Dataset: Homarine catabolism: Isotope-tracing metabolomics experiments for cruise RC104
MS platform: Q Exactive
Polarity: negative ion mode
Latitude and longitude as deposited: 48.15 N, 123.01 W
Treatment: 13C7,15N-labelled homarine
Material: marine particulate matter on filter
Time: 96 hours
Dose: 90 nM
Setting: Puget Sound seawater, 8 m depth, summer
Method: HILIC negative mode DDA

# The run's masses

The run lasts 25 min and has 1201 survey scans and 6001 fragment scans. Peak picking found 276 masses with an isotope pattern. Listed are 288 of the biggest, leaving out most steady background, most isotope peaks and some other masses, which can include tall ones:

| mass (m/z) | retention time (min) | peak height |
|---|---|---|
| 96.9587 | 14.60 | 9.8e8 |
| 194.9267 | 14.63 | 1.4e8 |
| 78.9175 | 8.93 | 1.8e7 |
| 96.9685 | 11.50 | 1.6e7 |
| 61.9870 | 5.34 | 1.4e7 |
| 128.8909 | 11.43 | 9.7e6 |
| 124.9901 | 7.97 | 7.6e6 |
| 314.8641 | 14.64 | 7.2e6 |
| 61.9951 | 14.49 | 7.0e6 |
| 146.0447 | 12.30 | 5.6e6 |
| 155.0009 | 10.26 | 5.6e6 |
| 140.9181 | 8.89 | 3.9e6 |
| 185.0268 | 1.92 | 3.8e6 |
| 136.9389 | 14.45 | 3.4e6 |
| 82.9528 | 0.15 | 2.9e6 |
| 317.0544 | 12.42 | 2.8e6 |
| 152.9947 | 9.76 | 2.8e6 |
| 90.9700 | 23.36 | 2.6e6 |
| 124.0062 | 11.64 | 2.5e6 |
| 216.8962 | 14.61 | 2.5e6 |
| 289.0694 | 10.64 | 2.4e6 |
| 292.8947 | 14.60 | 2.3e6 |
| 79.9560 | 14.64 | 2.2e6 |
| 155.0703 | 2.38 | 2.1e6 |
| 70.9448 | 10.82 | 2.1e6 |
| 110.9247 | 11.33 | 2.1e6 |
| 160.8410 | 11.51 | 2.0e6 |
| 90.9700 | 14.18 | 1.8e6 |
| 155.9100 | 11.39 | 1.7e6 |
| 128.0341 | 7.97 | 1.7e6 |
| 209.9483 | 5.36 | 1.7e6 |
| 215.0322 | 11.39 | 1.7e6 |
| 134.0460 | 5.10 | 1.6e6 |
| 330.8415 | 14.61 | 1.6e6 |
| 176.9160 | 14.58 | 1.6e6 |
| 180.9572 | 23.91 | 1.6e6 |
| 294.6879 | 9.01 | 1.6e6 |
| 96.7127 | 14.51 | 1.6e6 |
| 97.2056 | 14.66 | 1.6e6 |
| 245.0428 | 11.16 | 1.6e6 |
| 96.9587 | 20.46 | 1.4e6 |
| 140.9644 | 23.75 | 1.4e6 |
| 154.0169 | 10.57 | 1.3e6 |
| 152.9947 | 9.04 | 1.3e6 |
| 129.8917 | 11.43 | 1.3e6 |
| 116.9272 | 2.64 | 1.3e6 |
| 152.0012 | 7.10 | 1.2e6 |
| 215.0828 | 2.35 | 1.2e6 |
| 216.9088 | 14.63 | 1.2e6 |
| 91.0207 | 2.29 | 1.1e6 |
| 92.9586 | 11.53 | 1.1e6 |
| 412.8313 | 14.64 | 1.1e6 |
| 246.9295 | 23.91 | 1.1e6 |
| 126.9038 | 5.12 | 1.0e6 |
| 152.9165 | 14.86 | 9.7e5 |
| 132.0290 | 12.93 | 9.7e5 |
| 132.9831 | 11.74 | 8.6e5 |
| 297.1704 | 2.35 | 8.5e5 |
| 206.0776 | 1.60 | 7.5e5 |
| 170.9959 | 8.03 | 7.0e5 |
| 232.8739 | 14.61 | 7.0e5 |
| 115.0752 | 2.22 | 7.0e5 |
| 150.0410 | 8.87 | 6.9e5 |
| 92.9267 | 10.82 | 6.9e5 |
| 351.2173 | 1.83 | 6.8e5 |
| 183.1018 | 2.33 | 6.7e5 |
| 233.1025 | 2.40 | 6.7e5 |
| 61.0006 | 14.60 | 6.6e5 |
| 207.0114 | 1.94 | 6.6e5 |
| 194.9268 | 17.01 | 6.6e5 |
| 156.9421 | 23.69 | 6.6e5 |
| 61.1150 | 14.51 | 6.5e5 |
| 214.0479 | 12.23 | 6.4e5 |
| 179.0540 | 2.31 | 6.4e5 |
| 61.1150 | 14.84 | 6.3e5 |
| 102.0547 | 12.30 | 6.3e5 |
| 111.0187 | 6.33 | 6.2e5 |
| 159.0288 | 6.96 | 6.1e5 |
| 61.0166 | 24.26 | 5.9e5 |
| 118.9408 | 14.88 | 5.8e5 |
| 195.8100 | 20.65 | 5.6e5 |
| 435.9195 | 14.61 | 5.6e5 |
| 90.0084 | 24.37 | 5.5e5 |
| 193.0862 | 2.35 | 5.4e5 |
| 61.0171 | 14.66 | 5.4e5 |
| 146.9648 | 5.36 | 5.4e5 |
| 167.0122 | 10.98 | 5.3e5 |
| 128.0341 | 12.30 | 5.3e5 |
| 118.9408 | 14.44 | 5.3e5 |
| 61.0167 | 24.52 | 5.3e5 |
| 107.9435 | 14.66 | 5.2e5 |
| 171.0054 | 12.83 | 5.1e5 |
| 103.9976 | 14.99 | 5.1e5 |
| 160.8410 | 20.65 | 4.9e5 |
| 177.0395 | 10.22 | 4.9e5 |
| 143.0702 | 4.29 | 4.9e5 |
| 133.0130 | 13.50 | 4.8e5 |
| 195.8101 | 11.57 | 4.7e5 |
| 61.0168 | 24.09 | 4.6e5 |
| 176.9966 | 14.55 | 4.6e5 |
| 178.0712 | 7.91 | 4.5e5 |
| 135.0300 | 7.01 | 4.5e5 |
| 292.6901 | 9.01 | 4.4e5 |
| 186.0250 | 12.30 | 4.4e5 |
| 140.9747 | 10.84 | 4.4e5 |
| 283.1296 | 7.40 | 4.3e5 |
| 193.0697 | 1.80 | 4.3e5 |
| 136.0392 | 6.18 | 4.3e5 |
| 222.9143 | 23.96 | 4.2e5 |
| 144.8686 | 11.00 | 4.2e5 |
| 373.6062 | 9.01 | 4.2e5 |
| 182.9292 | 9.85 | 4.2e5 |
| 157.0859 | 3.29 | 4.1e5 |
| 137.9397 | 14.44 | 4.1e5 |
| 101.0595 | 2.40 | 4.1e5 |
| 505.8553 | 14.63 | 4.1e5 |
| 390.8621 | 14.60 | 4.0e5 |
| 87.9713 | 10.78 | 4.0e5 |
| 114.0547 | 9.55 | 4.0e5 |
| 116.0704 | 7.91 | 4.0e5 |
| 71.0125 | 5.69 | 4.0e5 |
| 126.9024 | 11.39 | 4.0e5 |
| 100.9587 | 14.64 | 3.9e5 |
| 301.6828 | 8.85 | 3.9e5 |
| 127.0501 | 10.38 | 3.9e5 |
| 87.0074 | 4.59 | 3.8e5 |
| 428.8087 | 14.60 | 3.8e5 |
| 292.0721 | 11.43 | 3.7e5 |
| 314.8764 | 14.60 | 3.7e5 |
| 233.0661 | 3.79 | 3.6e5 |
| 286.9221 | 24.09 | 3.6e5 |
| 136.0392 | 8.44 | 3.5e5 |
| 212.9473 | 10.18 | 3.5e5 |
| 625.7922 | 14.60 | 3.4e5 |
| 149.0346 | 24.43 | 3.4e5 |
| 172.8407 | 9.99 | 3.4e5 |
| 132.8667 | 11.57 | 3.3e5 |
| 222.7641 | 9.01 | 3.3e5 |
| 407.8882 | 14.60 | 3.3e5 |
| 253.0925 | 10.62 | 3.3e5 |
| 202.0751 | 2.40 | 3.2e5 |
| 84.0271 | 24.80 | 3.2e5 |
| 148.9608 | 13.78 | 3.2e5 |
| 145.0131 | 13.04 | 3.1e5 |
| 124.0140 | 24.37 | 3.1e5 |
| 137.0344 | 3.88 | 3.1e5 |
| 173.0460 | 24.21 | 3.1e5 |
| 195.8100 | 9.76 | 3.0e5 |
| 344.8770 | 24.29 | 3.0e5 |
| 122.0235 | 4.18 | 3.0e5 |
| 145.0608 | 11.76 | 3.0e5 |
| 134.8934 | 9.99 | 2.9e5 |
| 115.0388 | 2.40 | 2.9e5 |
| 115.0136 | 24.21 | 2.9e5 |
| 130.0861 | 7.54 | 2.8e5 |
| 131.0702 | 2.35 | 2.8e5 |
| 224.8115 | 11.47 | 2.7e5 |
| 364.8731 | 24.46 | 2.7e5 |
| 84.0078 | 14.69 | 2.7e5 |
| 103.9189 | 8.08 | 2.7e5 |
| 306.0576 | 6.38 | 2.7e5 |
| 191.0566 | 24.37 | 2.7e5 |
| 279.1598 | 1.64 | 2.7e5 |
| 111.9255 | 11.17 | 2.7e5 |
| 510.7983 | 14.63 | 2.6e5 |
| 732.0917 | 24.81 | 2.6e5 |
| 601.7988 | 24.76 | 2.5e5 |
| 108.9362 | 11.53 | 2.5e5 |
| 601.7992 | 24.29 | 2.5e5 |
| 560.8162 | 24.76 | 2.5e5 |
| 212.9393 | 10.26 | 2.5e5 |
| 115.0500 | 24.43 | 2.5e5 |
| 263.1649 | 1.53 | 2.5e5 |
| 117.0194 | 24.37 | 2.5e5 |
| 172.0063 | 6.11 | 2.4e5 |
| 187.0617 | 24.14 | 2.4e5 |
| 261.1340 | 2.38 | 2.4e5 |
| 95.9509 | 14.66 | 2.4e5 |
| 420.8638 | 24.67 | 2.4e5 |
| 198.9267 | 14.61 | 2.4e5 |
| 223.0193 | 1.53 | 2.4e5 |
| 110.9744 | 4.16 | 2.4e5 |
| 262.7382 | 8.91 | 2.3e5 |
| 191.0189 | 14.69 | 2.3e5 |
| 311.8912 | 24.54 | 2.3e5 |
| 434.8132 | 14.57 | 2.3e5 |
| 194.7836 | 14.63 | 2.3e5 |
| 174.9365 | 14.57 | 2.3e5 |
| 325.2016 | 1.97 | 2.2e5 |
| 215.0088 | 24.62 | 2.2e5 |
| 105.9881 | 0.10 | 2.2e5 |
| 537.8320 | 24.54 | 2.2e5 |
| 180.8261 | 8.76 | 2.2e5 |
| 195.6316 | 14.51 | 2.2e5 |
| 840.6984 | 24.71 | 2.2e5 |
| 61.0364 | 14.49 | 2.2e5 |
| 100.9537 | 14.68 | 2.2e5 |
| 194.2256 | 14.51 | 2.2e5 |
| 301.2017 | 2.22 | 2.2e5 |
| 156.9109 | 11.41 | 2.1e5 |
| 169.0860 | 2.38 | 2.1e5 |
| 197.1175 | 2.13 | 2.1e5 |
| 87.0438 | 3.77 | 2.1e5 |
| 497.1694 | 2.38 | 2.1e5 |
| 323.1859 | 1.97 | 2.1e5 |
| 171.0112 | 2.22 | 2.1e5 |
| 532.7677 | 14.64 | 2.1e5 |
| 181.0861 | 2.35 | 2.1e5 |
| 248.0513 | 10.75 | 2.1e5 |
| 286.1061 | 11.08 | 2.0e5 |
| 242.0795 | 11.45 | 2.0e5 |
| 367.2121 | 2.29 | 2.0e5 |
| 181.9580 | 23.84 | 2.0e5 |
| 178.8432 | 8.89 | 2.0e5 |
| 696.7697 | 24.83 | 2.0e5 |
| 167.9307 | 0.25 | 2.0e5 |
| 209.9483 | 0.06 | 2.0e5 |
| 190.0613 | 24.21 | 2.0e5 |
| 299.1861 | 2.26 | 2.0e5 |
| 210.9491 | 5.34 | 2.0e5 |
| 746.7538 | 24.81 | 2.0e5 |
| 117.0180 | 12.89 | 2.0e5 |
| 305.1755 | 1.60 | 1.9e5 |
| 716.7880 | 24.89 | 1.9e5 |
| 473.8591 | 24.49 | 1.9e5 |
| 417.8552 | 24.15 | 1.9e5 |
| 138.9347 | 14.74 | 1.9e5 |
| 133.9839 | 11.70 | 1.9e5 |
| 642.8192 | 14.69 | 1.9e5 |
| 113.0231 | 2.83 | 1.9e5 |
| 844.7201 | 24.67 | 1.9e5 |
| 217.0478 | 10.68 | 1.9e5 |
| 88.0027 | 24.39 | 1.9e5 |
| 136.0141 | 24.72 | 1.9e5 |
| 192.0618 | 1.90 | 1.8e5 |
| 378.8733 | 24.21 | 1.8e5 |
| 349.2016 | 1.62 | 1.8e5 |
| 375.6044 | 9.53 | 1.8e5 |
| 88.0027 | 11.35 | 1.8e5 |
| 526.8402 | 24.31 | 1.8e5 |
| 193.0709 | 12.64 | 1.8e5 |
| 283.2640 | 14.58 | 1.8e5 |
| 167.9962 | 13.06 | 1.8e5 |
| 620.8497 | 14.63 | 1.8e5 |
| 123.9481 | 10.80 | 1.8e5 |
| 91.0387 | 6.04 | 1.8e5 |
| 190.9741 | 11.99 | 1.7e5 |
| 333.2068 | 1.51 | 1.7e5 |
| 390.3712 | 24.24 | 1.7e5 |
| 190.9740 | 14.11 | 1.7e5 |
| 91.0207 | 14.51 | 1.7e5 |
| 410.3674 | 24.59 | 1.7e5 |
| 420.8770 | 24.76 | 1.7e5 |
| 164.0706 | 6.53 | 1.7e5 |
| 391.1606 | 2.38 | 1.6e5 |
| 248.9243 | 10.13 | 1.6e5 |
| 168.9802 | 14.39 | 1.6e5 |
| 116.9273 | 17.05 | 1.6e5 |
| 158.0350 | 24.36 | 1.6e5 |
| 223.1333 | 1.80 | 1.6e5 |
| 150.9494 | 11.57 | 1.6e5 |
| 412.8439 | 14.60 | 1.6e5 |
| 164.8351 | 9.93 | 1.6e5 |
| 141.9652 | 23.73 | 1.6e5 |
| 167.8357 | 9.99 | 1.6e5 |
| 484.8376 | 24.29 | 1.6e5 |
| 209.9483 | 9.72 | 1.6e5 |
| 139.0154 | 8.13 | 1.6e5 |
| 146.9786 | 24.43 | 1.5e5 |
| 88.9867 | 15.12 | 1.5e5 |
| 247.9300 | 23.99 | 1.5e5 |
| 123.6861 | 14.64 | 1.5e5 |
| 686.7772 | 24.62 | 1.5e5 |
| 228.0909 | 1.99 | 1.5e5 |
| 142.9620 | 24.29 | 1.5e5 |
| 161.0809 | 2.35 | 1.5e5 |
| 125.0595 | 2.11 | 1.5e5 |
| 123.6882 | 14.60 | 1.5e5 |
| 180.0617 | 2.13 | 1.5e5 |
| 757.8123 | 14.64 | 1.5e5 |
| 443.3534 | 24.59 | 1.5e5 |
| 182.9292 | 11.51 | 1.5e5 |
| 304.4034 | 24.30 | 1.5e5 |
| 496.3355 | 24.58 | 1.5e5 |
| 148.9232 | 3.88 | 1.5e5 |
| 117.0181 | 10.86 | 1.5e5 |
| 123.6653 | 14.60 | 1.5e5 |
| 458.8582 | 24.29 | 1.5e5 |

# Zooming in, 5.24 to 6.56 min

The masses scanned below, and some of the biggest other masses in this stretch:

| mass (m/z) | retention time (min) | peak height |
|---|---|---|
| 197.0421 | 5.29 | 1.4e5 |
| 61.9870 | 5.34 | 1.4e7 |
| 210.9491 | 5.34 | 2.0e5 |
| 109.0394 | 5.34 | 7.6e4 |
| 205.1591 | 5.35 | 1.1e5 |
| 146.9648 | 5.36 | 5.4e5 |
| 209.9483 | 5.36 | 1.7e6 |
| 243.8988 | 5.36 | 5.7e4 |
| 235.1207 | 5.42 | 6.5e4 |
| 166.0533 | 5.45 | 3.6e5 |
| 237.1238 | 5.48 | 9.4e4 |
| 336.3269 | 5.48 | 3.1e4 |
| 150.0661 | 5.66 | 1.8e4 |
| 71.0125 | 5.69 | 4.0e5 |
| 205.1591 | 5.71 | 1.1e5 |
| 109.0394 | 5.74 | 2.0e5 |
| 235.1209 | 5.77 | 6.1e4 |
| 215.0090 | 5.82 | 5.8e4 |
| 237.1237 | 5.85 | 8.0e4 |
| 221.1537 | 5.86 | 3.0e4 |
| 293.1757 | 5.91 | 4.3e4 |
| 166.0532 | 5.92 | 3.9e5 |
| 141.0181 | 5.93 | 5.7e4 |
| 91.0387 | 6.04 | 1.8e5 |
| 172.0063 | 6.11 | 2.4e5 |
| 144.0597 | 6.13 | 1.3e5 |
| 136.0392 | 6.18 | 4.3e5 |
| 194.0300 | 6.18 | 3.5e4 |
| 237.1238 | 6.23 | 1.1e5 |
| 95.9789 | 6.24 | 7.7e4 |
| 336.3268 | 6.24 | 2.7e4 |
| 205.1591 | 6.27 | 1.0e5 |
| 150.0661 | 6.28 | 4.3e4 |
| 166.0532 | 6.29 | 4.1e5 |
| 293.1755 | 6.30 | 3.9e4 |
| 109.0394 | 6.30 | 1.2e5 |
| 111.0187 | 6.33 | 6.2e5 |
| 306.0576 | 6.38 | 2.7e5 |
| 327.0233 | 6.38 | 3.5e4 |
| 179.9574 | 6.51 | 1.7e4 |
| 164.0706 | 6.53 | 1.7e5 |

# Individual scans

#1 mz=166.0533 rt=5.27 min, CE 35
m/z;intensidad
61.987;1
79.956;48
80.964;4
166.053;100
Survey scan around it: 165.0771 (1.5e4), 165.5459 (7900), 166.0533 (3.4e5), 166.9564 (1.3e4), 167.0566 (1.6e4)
Reads as inorganic or metal-containing ion. (p = 0.80)

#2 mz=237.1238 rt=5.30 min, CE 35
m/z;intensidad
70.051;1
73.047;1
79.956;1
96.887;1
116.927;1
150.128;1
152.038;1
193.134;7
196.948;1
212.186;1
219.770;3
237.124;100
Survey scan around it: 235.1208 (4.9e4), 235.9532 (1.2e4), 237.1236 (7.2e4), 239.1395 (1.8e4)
Composition C12H17N2O3-; not identified further. A better scan would help confirm this.

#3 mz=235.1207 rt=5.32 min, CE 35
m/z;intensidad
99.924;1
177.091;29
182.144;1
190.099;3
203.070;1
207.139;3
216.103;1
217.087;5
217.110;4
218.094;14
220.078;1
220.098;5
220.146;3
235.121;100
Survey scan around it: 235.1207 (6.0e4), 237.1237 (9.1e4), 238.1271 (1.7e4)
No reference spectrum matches. Formula candidates: C11H15N4O2- 0.85. Top candidate: [M-H]- of C11H16N4O2. Under C11H15N4O2-: assigned ions: 218.094 C11H12N3O2-, 217.110 C11H13N4O-, 190.099 C10H12N3O-. Precursor loses NH3 to 218.094, H2O to 217.110.

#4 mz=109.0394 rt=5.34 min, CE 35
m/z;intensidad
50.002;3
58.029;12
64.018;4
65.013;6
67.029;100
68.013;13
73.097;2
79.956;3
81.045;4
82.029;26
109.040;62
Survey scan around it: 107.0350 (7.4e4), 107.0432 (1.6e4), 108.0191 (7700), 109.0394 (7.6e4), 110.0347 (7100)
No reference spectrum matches. Formula: undetermined. Precursor loses HCN to 82.029, C2H2O to 67.029.

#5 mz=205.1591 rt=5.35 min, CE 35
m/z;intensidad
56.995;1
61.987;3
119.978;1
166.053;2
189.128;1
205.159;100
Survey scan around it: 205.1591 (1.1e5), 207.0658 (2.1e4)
Tentative composition C14H21O-.

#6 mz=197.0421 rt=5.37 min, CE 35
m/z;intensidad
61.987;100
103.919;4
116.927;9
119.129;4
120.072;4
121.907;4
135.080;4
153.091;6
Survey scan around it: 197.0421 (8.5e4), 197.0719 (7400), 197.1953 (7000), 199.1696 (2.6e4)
Reads as inorganic or metal-containing ion. (p = 0.80)

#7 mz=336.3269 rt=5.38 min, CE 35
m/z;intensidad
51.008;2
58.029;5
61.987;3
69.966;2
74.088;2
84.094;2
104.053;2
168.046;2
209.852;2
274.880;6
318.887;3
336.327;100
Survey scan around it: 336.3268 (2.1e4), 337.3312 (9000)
Tentative composition C22H42NO-. A better scan would help confirm this.

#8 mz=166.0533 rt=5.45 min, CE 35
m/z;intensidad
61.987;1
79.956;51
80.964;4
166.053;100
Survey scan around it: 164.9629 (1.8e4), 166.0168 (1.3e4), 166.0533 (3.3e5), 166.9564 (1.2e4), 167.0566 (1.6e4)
Reads as inorganic or metal-containing ion. (p = 0.80)

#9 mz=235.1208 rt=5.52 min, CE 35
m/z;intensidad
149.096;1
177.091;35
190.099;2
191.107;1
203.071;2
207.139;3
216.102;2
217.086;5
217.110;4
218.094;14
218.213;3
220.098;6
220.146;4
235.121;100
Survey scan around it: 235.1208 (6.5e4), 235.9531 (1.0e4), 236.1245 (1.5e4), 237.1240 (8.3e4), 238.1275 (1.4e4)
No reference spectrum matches. Formula candidates: C11H15N4O2- 0.75. Top candidate: [M-H]- of C11H16N4O2. Under C11H15N4O2-: assigned product ions: 218.094 C11H12N3O2-, 217.110 C11H13N4O-, 190.099 C10H12N3O-. Precursor loses NH3 to 218.094, H2O to 217.110.

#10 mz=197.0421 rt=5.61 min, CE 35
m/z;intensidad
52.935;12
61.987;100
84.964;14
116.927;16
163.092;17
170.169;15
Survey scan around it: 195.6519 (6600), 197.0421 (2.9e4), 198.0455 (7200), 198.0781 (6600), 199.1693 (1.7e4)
Reads as inorganic or metal-containing ion. (p = 0.65)

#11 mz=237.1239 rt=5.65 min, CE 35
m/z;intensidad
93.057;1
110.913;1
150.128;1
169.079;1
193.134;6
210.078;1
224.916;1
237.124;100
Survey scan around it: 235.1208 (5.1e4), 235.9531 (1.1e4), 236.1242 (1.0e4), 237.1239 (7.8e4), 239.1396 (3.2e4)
Tentative composition C12H17N2O3-.

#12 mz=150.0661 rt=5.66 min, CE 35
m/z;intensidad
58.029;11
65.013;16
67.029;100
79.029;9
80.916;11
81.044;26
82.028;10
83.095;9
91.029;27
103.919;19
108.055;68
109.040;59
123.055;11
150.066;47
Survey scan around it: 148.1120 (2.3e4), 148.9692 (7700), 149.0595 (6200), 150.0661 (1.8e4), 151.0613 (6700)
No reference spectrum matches. Formula: undetermined. Precursor loses HCN to 123.055, C2H2O to 108.055.

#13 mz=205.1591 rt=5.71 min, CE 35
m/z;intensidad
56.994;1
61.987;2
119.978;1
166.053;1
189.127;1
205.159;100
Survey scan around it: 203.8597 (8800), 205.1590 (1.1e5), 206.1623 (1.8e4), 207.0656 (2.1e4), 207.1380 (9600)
Tentative composition C14H21O-.

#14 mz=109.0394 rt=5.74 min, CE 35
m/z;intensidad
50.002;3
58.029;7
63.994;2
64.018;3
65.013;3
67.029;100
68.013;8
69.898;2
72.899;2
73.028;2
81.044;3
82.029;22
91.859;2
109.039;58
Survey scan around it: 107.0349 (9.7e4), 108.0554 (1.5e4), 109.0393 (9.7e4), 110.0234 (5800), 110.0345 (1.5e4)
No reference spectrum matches. Formula: undetermined. Precursor loses HCN to 82.029, C2H2O to 67.029.

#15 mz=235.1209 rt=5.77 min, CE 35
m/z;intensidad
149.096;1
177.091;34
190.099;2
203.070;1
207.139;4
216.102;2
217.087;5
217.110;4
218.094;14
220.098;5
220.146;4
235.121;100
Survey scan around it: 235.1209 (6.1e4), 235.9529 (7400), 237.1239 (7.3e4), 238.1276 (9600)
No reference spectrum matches. Formula candidates: C11H15N4O2- 0.77. Top candidate: [M-H]- of C11H16N4O2. Under C11H15N4O2-: peaks explained: 218.094 C11H12N3O2-, 217.110 C11H13N4O-, 190.099 C10H12N3O-. Precursor loses NH3 to 218.094.

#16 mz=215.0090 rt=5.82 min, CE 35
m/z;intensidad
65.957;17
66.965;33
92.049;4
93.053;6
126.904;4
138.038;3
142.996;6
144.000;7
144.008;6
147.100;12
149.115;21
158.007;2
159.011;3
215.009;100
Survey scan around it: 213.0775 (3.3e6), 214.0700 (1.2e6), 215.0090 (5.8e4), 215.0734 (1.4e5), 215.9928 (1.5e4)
Tentative composition C10H3N2O4-. This spectrum alone may not be enough to confirm it. The spectrum may be mixed.

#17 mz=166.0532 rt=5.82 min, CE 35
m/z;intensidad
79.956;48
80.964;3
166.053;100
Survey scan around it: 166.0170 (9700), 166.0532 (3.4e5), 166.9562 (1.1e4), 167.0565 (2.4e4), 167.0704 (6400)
Reads as inorganic or metal-containing ion. (p = 0.80)

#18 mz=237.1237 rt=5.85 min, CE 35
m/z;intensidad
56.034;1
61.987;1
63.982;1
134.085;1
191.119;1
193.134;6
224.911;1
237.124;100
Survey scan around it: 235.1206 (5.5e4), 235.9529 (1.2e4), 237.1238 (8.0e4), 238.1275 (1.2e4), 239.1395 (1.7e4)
Tentative composition C12H17N2O3-.

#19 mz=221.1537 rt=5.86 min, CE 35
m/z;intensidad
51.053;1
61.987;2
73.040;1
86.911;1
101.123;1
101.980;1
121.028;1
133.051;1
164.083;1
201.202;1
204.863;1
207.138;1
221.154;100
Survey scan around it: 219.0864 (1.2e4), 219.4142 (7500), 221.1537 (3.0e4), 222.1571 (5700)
Tentative composition C14H21O2-. A better scan would help confirm this.

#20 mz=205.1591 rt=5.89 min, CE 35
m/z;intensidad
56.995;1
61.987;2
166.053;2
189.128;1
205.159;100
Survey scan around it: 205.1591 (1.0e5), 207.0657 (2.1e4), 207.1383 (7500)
Tentative composition C14H21O-.

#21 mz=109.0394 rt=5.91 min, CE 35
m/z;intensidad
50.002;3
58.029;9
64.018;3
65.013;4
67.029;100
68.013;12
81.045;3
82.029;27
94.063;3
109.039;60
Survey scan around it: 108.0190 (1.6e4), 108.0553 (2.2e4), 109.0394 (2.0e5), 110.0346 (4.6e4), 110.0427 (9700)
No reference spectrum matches. Formula: undetermined. Precursor loses HCN to 82.029, C2H2O to 67.029.

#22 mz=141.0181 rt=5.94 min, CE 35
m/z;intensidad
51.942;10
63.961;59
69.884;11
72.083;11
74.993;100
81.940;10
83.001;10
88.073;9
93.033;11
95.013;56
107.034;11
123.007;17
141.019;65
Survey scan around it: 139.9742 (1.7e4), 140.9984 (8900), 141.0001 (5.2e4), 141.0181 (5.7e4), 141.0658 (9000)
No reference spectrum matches. Formula: undetermined. Precursor loses CH2O2 to 95.013. The spectrum may be mixed.

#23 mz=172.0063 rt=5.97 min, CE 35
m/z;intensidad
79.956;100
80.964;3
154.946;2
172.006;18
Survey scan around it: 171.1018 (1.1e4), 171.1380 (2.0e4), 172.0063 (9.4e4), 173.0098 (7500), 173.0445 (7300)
Reads as inorganic or metal-containing ion. (p = 0.80)

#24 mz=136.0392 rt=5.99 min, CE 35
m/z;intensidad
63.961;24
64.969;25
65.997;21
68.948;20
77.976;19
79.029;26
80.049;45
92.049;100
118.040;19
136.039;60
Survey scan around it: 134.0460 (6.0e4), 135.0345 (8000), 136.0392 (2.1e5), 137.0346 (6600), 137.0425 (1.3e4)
Tentative composition C7H6NO2-. A better scan would help confirm this.

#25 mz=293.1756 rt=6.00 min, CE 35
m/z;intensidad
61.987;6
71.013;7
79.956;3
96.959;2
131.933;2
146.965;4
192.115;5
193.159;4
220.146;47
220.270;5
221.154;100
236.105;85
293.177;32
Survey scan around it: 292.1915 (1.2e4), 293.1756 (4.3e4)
[M-H]- of C17H26O4; probably CC(C)(C)C1=CC(O)(CCC(=O)O)C=C(C(C)(C)C)C1=O or a near isomer. (p = 0.80).
Peak formulas, by exact mass: 193.159 C13H21O- | 220.146 C14H20O2-• | 221.154 C14H21O2- (loss of C3H4O2) | 236.105 C13H16O4-• | 293.177 precursor
Possible structures for C17H26O4 [M-H]- (probability): CC(C)(C)C1=CC(O)(CCC(=O)O)C=C(C(C)(C)C)C1=O (0.43) | other (0.57)

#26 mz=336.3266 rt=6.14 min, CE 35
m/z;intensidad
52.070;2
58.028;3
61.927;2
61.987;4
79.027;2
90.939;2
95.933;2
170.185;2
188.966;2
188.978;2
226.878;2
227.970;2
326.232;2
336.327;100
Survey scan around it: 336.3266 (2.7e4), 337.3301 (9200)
Tentative composition C22H42NO-. A better scan would help confirm this.

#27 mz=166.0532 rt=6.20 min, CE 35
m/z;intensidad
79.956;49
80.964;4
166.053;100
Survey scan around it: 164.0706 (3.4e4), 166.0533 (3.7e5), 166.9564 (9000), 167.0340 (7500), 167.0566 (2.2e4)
Reads as inorganic or metal-containing ion. A better scan would help confirm this. (p = 0.78)

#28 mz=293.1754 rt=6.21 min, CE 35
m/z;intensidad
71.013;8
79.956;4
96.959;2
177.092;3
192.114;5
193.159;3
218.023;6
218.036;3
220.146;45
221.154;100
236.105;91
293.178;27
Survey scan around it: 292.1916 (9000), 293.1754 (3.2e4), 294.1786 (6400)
[M-H]- of C17H26O4; probably CC(C)(C)C1=CC(O)(CCC(=O)O)C=C(C(C)(C)C)C1=O or a near isomer. (p = 0.80).
Peak formulas, by exact mass: 220.146 C14H20O2-• | 221.154 C14H21O2- (loss of C3H4O2) | 236.105 C13H16O4-• | 293.178 precursor
Possible structures for C17H26O4 [M-H]- (probability): CC(C)(C)C1=CC(O)(CCC(=O)O)C=C(C(C)(C)C)C1=O (0.43) | other (0.57)

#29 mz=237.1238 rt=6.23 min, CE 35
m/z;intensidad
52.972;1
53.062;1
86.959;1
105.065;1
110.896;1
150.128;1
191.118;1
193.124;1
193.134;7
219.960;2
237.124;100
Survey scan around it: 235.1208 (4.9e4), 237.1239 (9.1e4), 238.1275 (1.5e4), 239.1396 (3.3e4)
Tentative composition C12H17N2O3-.

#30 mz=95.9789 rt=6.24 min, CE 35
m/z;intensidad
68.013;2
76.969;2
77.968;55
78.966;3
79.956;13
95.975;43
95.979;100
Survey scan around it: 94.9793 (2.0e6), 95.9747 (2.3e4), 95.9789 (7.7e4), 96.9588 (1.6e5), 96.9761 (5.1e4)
Reads as inorganic or metal-containing ion. (p = 0.80)

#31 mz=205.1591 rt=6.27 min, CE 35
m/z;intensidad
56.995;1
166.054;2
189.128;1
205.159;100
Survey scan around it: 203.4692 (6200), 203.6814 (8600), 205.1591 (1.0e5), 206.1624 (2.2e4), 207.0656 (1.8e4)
Tentative composition C14H21O-. A better scan would help confirm this.

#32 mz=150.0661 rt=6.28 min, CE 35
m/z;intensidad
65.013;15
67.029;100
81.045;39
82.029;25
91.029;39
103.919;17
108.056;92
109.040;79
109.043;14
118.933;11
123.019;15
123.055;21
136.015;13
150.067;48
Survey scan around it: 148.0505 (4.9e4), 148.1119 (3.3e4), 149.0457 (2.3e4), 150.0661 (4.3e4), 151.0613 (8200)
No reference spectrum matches. Formula: undetermined. Precursor loses HCN to 123.055, C2H2O to 108.056.

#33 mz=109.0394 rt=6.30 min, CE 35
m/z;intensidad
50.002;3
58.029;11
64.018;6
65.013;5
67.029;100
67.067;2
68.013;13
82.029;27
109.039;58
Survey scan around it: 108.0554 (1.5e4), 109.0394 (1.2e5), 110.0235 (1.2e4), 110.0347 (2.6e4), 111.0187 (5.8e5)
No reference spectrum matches. Formula: undetermined. Precursor loses HCN to 82.029, C2H2O to 67.029.

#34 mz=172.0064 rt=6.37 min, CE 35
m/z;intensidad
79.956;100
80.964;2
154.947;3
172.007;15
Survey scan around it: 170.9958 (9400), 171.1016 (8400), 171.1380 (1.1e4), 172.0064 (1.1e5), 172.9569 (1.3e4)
Reads as inorganic or metal-containing ion. (p = 0.80)

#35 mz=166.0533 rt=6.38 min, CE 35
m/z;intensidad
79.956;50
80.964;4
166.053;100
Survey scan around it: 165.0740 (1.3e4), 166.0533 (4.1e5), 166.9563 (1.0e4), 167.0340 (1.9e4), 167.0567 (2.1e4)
Reads as inorganic or metal-containing ion. A better scan would help confirm this. (p = 0.78)

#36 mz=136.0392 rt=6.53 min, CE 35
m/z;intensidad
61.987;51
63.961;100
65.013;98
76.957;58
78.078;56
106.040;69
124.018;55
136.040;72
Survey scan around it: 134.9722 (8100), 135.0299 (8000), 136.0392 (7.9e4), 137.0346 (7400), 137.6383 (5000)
Tentative composition C7H6NO2-. A better scan would help confirm this. Much of the strong signal is not assigned to this ion.

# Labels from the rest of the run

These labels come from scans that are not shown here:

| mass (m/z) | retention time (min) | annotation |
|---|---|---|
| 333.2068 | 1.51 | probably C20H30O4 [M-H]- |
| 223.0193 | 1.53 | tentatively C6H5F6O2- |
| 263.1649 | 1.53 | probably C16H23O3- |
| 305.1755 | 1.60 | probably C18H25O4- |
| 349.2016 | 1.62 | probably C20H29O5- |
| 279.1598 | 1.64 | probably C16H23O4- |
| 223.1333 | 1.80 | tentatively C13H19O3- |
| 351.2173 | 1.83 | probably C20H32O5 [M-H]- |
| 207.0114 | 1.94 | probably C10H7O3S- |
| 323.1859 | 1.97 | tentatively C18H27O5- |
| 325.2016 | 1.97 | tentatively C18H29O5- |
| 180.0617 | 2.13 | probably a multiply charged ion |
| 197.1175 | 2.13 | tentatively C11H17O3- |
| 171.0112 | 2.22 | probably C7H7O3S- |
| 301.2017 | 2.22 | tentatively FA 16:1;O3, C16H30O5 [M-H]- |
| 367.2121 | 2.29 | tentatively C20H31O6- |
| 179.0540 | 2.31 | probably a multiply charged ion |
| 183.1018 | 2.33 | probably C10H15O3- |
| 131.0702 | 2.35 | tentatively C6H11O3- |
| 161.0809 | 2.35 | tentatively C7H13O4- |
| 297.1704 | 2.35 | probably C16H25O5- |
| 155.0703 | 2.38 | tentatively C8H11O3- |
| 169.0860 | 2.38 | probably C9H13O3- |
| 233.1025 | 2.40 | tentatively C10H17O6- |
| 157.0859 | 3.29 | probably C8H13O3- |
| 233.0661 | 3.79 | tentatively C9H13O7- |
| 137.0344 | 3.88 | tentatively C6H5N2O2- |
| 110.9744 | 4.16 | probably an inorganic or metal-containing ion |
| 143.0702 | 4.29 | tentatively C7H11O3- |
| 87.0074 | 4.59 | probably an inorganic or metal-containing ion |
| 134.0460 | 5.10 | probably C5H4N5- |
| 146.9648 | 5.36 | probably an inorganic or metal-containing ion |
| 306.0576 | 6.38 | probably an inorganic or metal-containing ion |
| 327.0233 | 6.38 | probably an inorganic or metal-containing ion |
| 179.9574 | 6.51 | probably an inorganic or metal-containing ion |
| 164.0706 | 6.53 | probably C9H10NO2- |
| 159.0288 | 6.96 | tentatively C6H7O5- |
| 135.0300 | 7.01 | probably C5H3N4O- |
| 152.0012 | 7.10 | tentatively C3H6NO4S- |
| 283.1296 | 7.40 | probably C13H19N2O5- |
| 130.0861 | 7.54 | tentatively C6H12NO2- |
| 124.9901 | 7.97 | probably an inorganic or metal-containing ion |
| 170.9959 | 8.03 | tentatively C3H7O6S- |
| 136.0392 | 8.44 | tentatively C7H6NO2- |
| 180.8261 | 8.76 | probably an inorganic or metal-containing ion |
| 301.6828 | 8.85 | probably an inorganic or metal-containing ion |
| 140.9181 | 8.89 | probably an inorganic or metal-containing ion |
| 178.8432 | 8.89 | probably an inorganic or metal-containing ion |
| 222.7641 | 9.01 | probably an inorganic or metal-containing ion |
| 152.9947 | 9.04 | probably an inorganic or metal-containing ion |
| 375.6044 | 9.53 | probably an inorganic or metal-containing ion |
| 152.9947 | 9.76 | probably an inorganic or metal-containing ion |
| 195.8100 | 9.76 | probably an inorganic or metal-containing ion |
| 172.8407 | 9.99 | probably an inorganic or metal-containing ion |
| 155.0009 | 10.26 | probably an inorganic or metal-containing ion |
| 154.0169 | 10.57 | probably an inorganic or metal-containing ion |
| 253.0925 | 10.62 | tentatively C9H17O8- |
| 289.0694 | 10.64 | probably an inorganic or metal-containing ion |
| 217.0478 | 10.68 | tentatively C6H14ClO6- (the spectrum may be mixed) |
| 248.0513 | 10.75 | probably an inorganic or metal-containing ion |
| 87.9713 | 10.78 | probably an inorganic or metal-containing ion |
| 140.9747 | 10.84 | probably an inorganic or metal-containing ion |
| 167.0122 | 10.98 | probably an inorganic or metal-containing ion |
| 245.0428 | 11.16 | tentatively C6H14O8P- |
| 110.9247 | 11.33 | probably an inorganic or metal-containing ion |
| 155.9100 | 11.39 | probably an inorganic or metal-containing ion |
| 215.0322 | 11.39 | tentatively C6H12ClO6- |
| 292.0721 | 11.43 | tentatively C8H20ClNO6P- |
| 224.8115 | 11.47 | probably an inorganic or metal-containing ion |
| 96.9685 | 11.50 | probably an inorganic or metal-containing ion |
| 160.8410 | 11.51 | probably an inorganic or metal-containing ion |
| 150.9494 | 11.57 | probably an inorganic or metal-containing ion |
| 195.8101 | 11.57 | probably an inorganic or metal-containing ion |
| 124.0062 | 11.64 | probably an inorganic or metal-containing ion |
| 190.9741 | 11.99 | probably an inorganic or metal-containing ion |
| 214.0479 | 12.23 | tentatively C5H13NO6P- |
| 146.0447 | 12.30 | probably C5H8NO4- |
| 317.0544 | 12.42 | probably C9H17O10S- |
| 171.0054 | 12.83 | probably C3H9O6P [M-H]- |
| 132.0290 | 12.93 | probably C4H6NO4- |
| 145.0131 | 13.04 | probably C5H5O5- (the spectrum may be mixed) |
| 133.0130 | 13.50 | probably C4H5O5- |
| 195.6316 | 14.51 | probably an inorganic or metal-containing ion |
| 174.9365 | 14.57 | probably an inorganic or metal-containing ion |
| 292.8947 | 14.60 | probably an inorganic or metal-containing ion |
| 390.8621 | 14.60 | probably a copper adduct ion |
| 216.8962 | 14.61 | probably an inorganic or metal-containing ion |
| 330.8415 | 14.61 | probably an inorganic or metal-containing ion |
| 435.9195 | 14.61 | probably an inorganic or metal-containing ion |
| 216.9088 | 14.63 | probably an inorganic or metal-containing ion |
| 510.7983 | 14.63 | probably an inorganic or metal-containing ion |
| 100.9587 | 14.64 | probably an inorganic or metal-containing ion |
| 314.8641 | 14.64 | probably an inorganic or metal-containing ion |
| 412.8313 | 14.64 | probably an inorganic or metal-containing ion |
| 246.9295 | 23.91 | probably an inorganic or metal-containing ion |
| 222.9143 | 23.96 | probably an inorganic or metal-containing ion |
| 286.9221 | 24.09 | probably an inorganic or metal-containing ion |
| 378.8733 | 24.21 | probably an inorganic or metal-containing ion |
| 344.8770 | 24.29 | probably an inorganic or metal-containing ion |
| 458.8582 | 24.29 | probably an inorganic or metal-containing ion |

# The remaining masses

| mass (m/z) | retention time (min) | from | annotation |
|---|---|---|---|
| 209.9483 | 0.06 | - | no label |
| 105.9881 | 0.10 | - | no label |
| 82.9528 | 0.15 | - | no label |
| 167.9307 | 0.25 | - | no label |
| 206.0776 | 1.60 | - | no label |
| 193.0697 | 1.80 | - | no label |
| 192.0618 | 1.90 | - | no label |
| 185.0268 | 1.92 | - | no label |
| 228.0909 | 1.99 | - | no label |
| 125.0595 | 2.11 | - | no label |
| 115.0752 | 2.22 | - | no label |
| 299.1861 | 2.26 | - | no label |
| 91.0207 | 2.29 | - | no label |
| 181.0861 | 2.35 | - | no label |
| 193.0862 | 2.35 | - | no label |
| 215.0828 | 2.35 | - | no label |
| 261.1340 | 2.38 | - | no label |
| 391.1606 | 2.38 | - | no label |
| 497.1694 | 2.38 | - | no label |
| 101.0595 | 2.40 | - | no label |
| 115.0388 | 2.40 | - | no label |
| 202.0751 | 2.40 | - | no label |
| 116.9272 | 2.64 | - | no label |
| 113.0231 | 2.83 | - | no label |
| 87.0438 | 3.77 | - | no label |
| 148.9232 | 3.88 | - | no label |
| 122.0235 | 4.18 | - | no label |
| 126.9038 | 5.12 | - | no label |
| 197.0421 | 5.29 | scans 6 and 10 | probably an inorganic or metal-containing ion |
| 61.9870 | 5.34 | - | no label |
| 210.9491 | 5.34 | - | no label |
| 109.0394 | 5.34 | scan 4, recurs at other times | no label (perhaps background, or a peak's tail) |
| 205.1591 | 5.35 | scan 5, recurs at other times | tentatively C14H21O- (perhaps background, or a peak's tail) |
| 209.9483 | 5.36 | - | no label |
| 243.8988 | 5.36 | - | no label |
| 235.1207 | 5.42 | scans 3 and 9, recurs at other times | no label (perhaps background, or a peak's tail) |
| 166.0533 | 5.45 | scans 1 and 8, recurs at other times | probably an inorganic or metal-containing ion (perhaps background, or a peak's tail) |
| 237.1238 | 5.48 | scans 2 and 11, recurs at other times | probably C12H17N2O3- (perhaps background, or a peak's tail) |
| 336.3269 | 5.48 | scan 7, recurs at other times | tentatively C22H42NO- (perhaps background, or a peak's tail) |
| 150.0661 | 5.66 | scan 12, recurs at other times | no label (perhaps background, or a peak's tail) |
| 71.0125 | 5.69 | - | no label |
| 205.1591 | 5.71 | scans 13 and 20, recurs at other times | tentatively C14H21O- (perhaps background, or a peak's tail) |
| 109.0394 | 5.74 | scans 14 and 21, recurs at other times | no label (perhaps background, or a peak's tail) |
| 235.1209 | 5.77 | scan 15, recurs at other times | no label (perhaps background, or a peak's tail) |
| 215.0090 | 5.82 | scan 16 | tentatively C10H3N2O4- (the spectrum may be mixed) |
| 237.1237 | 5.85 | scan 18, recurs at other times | tentatively C12H17N2O3- (perhaps background, or a peak's tail) |
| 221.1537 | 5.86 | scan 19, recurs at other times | tentatively C14H21O2- (perhaps background, or a peak's tail) |
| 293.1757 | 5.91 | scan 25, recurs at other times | likely CC(C)(C)C1=CC(O)(CCC(=O)O)C=C(C(C)(C)C)C1=O or an isomer, C17H26O4 [M-H]-, usually a lab contaminant (perhaps background, or a peak's tail) |
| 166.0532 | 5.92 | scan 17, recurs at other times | probably an inorganic or metal-containing ion (perhaps background, or a peak's tail) |
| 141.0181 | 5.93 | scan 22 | no label |
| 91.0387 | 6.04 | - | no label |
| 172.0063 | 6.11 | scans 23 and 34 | probably an inorganic or metal-containing ion |
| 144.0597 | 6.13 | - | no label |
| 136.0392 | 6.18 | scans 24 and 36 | tentatively C7H6NO2- |
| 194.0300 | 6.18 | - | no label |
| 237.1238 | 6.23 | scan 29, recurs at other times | tentatively C12H17N2O3- (perhaps background, or a peak's tail) |
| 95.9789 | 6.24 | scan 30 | probably an inorganic or metal-containing ion |
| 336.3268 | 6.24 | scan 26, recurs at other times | tentatively C22H42NO- (perhaps background, or a peak's tail) |
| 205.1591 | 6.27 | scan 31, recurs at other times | tentatively C14H21O- (perhaps background, or a peak's tail) |
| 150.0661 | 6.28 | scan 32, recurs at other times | no label (perhaps background, or a peak's tail) |
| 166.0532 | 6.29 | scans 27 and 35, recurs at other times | probably an inorganic or metal-containing ion (perhaps background, or a peak's tail) |
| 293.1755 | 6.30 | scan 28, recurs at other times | likely CC(C)(C)C1=CC(O)(CCC(=O)O)C=C(C(C)(C)C)C1=O or an isomer, C17H26O4 [M-H]-, usually a lab contaminant (perhaps background, or a peak's tail) |
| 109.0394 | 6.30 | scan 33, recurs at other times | no label (perhaps background, or a peak's tail) |
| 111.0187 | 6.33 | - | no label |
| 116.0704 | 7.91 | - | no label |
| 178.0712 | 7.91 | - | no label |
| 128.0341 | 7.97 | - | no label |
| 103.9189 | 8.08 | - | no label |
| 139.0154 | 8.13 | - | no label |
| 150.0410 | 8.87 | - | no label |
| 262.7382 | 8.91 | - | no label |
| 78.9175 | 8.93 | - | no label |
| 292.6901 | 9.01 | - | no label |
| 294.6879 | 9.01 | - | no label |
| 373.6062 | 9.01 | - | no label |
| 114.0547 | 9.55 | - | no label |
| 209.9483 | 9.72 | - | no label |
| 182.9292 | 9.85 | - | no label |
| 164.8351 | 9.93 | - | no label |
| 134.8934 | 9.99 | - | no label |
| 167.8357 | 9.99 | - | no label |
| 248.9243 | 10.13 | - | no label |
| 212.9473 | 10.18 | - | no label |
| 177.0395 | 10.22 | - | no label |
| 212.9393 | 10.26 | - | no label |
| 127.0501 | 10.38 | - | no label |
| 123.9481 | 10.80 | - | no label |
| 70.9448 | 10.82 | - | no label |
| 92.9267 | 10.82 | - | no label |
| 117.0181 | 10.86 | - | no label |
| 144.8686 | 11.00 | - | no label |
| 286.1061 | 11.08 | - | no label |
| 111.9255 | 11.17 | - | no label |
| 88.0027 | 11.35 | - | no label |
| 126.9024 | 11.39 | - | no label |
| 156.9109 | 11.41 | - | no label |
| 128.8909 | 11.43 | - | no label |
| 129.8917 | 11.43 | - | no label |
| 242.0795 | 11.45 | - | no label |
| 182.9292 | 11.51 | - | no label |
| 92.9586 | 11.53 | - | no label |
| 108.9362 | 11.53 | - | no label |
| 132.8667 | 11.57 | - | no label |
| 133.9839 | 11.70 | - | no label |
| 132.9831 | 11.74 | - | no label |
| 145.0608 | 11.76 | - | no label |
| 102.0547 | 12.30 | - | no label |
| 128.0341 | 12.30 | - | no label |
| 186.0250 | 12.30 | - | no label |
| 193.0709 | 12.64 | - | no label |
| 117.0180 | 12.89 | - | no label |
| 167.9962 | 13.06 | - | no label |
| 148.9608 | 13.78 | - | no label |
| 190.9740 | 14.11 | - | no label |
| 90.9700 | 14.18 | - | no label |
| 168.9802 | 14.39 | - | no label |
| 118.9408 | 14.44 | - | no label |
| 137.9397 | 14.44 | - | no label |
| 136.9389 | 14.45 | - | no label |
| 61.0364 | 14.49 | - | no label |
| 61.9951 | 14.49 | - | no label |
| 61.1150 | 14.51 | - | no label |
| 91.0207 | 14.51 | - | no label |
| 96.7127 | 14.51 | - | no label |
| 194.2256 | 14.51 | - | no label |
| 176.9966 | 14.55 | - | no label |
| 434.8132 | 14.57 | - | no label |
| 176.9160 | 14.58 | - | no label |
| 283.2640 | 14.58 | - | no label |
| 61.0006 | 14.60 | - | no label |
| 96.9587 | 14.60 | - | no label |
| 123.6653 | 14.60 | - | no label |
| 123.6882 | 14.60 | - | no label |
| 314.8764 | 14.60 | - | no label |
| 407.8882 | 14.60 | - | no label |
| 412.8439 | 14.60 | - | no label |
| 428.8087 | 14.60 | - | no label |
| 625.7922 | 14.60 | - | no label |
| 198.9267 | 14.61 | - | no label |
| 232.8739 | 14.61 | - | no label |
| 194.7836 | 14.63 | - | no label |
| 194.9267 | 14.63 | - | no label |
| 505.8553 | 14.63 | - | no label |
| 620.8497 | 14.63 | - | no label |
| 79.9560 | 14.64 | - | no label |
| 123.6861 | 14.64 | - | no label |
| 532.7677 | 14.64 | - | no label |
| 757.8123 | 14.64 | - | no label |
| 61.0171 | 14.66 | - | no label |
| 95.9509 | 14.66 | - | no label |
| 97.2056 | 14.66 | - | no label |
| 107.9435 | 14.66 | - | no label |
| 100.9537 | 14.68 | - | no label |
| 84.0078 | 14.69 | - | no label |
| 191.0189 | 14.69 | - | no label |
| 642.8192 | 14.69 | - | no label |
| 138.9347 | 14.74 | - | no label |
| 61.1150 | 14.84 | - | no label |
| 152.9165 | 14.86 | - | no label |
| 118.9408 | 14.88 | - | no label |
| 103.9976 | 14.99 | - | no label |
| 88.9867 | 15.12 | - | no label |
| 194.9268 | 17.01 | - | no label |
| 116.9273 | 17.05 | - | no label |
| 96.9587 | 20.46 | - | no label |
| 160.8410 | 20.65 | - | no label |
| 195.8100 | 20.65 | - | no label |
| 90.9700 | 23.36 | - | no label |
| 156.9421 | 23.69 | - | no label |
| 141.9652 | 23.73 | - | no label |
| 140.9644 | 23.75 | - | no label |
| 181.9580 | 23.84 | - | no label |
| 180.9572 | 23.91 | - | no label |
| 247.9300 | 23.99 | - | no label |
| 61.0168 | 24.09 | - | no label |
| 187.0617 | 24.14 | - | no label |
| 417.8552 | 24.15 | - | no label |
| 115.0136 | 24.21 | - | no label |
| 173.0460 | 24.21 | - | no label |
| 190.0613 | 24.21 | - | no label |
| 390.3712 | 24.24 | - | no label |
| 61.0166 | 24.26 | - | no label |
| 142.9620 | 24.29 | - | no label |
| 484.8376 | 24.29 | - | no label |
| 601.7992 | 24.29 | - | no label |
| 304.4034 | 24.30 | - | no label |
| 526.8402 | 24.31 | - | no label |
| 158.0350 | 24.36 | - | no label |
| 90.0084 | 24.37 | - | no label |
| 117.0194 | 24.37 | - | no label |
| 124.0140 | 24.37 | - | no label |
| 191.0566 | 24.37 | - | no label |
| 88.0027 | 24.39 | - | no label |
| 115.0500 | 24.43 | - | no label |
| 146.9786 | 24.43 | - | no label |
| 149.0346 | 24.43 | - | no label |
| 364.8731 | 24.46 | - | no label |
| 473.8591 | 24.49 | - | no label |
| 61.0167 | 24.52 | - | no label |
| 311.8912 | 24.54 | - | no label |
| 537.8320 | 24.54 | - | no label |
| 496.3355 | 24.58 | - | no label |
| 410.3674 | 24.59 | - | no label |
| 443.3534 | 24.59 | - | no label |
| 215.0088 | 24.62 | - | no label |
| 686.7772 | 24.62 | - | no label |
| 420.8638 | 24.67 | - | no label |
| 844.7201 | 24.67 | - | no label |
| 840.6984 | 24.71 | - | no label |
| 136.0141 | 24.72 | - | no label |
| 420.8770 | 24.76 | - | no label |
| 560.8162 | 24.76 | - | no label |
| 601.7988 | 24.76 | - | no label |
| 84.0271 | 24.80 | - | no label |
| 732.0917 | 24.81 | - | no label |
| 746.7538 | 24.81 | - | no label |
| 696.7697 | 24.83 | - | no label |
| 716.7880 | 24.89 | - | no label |